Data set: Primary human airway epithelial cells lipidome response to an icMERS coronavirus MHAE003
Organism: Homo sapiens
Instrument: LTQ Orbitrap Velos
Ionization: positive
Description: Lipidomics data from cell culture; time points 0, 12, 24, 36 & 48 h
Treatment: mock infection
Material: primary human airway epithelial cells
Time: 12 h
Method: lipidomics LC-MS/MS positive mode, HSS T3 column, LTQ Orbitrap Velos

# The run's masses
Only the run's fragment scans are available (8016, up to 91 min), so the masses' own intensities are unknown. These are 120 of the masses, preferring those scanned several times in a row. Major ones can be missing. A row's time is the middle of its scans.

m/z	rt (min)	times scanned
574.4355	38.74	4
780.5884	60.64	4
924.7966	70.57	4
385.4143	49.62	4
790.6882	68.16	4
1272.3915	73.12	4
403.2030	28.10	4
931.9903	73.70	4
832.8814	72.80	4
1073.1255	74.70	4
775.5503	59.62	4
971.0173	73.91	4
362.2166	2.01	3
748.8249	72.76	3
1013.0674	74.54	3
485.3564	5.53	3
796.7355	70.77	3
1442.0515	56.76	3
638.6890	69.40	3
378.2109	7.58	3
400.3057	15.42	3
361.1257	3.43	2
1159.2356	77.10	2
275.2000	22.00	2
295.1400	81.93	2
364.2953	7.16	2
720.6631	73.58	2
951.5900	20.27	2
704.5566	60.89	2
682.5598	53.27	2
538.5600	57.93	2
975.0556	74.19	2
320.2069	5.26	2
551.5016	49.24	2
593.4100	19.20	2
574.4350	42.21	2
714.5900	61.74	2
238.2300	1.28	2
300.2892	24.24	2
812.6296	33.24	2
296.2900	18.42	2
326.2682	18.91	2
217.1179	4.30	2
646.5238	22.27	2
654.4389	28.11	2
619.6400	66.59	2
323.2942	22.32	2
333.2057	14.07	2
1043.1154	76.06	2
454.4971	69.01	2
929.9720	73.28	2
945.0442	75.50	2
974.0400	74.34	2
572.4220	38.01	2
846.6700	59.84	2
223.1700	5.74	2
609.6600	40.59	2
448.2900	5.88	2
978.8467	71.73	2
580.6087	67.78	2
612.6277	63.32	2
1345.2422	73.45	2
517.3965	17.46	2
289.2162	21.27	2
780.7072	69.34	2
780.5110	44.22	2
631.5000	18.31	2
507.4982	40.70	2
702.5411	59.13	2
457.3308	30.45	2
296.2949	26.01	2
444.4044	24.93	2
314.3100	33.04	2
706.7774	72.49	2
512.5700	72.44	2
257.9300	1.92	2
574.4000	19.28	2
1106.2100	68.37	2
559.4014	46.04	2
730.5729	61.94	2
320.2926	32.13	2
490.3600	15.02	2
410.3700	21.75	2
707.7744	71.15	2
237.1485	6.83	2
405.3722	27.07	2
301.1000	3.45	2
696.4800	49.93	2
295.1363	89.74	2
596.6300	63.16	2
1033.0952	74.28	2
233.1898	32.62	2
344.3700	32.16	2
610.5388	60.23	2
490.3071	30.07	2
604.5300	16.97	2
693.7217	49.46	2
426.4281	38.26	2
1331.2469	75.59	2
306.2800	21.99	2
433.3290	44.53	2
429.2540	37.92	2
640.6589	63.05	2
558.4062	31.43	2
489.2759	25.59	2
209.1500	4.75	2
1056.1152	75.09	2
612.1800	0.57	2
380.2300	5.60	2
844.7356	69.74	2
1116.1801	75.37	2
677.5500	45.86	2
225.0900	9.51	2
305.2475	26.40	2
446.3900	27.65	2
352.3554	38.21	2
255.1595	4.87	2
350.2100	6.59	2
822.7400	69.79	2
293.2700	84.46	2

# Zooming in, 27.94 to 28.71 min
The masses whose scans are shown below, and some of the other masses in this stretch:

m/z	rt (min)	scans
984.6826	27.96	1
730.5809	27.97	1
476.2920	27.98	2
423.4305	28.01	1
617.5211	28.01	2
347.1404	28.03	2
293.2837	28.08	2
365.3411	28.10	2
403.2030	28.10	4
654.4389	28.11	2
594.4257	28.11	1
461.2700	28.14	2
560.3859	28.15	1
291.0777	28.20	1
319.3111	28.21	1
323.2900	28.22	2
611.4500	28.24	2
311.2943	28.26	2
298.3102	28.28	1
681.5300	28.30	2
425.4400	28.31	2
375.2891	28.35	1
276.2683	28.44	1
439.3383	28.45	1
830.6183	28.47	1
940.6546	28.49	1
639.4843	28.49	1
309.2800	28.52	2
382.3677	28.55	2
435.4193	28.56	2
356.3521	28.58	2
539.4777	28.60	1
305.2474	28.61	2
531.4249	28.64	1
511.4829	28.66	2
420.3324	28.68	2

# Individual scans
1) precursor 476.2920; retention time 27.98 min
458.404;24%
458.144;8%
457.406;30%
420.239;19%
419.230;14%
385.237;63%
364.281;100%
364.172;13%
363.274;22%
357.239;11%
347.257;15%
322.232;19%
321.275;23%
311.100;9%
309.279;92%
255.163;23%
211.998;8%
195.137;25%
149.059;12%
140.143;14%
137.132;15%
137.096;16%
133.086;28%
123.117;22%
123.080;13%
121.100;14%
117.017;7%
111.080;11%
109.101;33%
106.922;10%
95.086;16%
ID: Fragments with one fitting formula: 140.143 C9H18N+, 123.117 C9H15+, 109.101 C8H13+, 95.086 C7H11+.

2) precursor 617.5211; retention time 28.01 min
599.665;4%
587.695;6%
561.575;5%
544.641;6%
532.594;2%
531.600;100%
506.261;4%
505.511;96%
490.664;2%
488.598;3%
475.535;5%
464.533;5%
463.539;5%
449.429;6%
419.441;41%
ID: Likely inorganic or metal-containing ion. This scan alone may not settle the call. (p = 0.78)

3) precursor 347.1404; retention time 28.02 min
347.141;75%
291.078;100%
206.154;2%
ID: Ion formula probably C19H24O4P+. Possibly formed in the source. (p = 0.74).
Assigned peaks: 347.141 C19H24O4P+ precursor; 291.078 C15H16O4P+ (loss of C4H8)

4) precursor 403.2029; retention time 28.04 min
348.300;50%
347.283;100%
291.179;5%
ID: Ion formula probably C23H32O4P+. This scan alone may not settle the call.

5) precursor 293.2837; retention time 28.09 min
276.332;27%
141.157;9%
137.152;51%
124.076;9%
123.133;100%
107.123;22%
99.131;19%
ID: Ion formula C20H37O+; adduct and structure open. This scan alone may not settle the call. Much of the strong signal is not assigned to this ion.

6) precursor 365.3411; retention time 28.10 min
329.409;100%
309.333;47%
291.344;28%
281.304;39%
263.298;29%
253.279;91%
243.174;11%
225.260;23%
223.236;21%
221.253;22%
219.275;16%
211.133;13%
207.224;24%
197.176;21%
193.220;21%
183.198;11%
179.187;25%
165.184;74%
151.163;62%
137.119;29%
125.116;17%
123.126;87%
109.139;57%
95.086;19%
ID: Ion formula C24H45O2+; adduct and structure open. This scan alone may not settle the call. Much of the strong signal is not assigned to this ion.

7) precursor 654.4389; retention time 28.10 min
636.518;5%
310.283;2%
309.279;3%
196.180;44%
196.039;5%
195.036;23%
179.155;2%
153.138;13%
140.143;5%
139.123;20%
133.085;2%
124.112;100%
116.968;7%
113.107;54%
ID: Fragments with one fitting formula: 153.138 C9H17N2+, 140.143 C9H18N+, 139.123 C8H15N2+, 124.112 C8H14N+, 113.107 C6H13N2+.

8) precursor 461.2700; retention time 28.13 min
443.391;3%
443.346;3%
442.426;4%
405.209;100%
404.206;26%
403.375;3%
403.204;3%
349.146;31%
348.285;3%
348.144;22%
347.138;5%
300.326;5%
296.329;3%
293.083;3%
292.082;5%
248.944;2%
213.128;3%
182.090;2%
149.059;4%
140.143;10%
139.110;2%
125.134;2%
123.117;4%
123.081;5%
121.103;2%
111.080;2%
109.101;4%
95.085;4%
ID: Losses from the precursor: C4H8 to 405.209. Fragments with one fitting formula: 140.143 C9H18N+.

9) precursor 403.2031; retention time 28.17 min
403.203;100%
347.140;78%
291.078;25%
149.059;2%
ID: Ion formula probably C23H32O4P+. (p = 0.67).
Structure candidates for C23H31O4P [M+H]+, most likely first: Cc1cc2c(c(C(C)(C)C)c1)OP(=O)(O)Oc1c(cc(C)cc1C(C)(C)C)C2 46%; other 54%
Assigned peaks: 403.203 C23H32O4P+ precursor; 347.140 C19H24O4P+ (loss of C4H8); 291.078 C15H16O4P+ (loss of C8H16)

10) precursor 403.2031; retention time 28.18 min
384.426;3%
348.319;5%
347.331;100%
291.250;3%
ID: Ion formula probably C23H32O4P+. This scan alone may not settle the call. Much of the strong signal is not assigned to this ion.

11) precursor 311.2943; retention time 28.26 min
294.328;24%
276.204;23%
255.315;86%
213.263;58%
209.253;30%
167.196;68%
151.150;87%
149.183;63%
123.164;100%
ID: Likely formula C20H38O2 ([M+H]+, ion C20H39O2+). Much of the strong signal is not assigned to this ion.

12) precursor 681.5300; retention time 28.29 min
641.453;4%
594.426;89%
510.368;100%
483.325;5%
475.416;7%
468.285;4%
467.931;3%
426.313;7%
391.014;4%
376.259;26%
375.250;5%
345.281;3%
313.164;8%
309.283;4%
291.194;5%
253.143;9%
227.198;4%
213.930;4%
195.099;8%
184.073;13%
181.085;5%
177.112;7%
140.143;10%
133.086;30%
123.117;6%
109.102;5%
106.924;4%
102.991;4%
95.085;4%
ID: Fragments with one fitting formula: 140.143 C9H18N+, 123.117 C9H15+, 109.102 C8H13+.

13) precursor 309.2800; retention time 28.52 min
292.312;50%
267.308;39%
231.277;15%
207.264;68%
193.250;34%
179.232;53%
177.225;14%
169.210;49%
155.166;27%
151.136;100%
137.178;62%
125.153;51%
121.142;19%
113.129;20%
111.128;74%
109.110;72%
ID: Ion formula C20H37O2+; adduct and structure open. This scan alone may not settle the call. Much of the strong signal is not assigned to this ion.

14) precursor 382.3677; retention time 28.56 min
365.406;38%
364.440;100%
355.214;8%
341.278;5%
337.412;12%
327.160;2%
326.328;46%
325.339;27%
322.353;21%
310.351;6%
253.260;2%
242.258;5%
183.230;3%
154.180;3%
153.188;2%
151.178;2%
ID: Ion formula probably C24H48NO2+. This scan alone may not settle the call. Much of the strong signal is not assigned to this ion.

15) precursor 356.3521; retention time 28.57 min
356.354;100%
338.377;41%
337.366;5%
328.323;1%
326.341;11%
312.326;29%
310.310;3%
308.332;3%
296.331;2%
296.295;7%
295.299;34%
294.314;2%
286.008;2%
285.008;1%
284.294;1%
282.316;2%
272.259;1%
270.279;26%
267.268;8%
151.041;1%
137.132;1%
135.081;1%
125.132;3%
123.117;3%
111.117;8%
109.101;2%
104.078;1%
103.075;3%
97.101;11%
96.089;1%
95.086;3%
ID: Ion formula probably C22H46NO2+. (p = 0.87).
Assigned peaks: 356.354 C22H46NO2+ precursor; 326.341 C21H44NO+ (loss of CH2O); 312.326 C20H42NO+ (loss of C2H4O); 310.310 C20H40NO+ (loss of C2H6O); 308.332 C21H42N+ (loss of CH4O2); 296.331 C20H42N+ (loss of C2H4O2); 296.295 C19H38NO+ (loss of C3H8O); 295.299 C20H39O+ (loss of C2H7NO); 294.314 C20H40N+ (loss of C2H6O2); 282.316 C19H40N+ (loss of C3H6O2); 270.279 C17H36NO+ (loss of C5H10O); 267.268 C18H35O+ (loss of C4H11NO); 125.132 C9H17+; 123.117 C9H15+; 111.117 C8H15+; 109.101 C8H13+; 103.075 C5H11O2+; 97.101 C7H13+; 95.086 C7H11+

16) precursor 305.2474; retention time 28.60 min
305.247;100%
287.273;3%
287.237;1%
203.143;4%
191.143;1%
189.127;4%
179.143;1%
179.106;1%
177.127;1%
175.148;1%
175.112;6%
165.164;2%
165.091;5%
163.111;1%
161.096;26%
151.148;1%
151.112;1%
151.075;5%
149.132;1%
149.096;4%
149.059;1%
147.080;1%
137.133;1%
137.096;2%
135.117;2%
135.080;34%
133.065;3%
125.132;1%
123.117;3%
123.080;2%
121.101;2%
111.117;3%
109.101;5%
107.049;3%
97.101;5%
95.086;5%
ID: Ion formula C20H33O2+; adduct and structure open. (p = 1.00).
Assigned peaks: 305.247 C20H33O2+ precursor; 287.237 C20H31O+ (loss of H2O); 203.143 C14H19O+ (loss of C6H14O); 189.127 C13H17O+ (loss of C7H16O); 179.143 C12H19O+ (loss of C8H14O); 177.127 C12H17O+ (loss of C8H16O); 175.112 C12H15O+ (loss of C8H18O); 165.164 C12H21+ (loss of C8H12O2); 165.091 C10H13O2+ (loss of C10H20); 161.096 C11H13O+ (loss of C9H20O); 151.075 C9H11O2+ (loss of C11H22); 149.096 C10H13O+ (loss of C10H20O); 147.080 C10H11O+ (loss of C10H22O); 137.133 C10H17+ (loss of C10H16O2); 137.096 C9H13O+ (loss of C11H20O); 135.117 C10H15+ (loss of C10H18O2); 135.080 C9H11O+ (loss of C11H22O); 133.065 C9H9O+ (loss of C11H24O); 123.117 C9H15+ (loss of C11H18O2); 123.080 C8H11O+ (loss of C12H22O); 121.101 C9H13+ (loss of C11H20O2); 111.117 C8H15+ (loss of C12H18O2); 109.101 C8H13+ (loss of C12H20O2); 107.049 C7H7O+ (loss of C13H26O); 97.101 C7H13+; 95.086 C7H11+

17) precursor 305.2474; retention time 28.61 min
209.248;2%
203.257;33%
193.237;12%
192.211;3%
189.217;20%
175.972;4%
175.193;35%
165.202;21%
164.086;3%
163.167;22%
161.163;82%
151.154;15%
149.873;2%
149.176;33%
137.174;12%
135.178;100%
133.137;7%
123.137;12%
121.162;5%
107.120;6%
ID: Ion formula C20H33O2+; adduct and structure open. This scan alone may not settle the call. Much of the strong signal is not assigned to this ion.

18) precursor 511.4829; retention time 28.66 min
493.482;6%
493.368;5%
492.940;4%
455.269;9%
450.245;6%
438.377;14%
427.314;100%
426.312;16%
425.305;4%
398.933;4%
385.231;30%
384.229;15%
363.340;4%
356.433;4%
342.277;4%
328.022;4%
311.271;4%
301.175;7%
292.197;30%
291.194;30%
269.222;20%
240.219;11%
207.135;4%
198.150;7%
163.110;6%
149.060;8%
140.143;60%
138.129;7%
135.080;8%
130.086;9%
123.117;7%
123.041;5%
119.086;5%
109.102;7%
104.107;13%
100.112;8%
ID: Fragments with one fitting formula: 140.143 C9H18N+, 123.117 C9H15+, 119.086 C9H11+, 109.102 C8H13+, 104.107 C5H14NO+, 100.112 C6H14N+.

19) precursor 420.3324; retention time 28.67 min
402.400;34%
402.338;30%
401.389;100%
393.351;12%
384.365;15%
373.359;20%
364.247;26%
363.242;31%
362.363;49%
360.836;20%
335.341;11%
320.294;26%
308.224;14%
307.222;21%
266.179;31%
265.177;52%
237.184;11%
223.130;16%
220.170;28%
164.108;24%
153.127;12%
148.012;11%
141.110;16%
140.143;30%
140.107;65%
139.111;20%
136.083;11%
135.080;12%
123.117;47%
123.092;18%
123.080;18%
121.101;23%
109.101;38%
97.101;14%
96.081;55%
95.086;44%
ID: Ion formula probably C22H46NO6+. This scan alone may not settle the call.

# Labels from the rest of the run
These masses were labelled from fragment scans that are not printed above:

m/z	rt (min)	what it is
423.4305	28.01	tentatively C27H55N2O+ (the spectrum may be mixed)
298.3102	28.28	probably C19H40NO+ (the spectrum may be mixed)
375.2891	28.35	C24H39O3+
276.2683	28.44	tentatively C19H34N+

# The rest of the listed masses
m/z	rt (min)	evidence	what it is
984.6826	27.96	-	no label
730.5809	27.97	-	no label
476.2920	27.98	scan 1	no label
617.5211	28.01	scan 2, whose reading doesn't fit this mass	no label
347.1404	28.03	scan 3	tentatively C19H24O4P+
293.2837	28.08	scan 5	probably C20H37O+ (the spectrum may be mixed)
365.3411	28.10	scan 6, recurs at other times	probably C24H45O2+ (the spectrum may be mixed) (perhaps background, or a peak's tail)
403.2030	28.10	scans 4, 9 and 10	tentatively C23H32O4P+
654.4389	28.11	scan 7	no label
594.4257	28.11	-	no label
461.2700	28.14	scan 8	no label
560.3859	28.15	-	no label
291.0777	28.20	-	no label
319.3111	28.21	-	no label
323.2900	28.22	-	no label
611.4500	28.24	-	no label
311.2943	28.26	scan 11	probably C20H38O2 [M+H]+ (the spectrum may be mixed)
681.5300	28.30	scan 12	no label
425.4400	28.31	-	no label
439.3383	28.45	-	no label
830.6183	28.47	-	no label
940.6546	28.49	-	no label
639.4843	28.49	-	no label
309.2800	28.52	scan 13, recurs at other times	probably C20H37O2+ (the spectrum may be mixed) (perhaps background, or a peak's tail)
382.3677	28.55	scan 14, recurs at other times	tentatively C24H48NO2+ (the spectrum may be mixed) (perhaps background, or a peak's tail)
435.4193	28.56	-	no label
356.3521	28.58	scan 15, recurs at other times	tentatively C22H46NO2+ (perhaps background, or a peak's tail)
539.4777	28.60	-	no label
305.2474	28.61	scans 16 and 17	C20H33O2+
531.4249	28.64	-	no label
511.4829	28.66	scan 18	no label
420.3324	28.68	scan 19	tentatively C22H46NO6+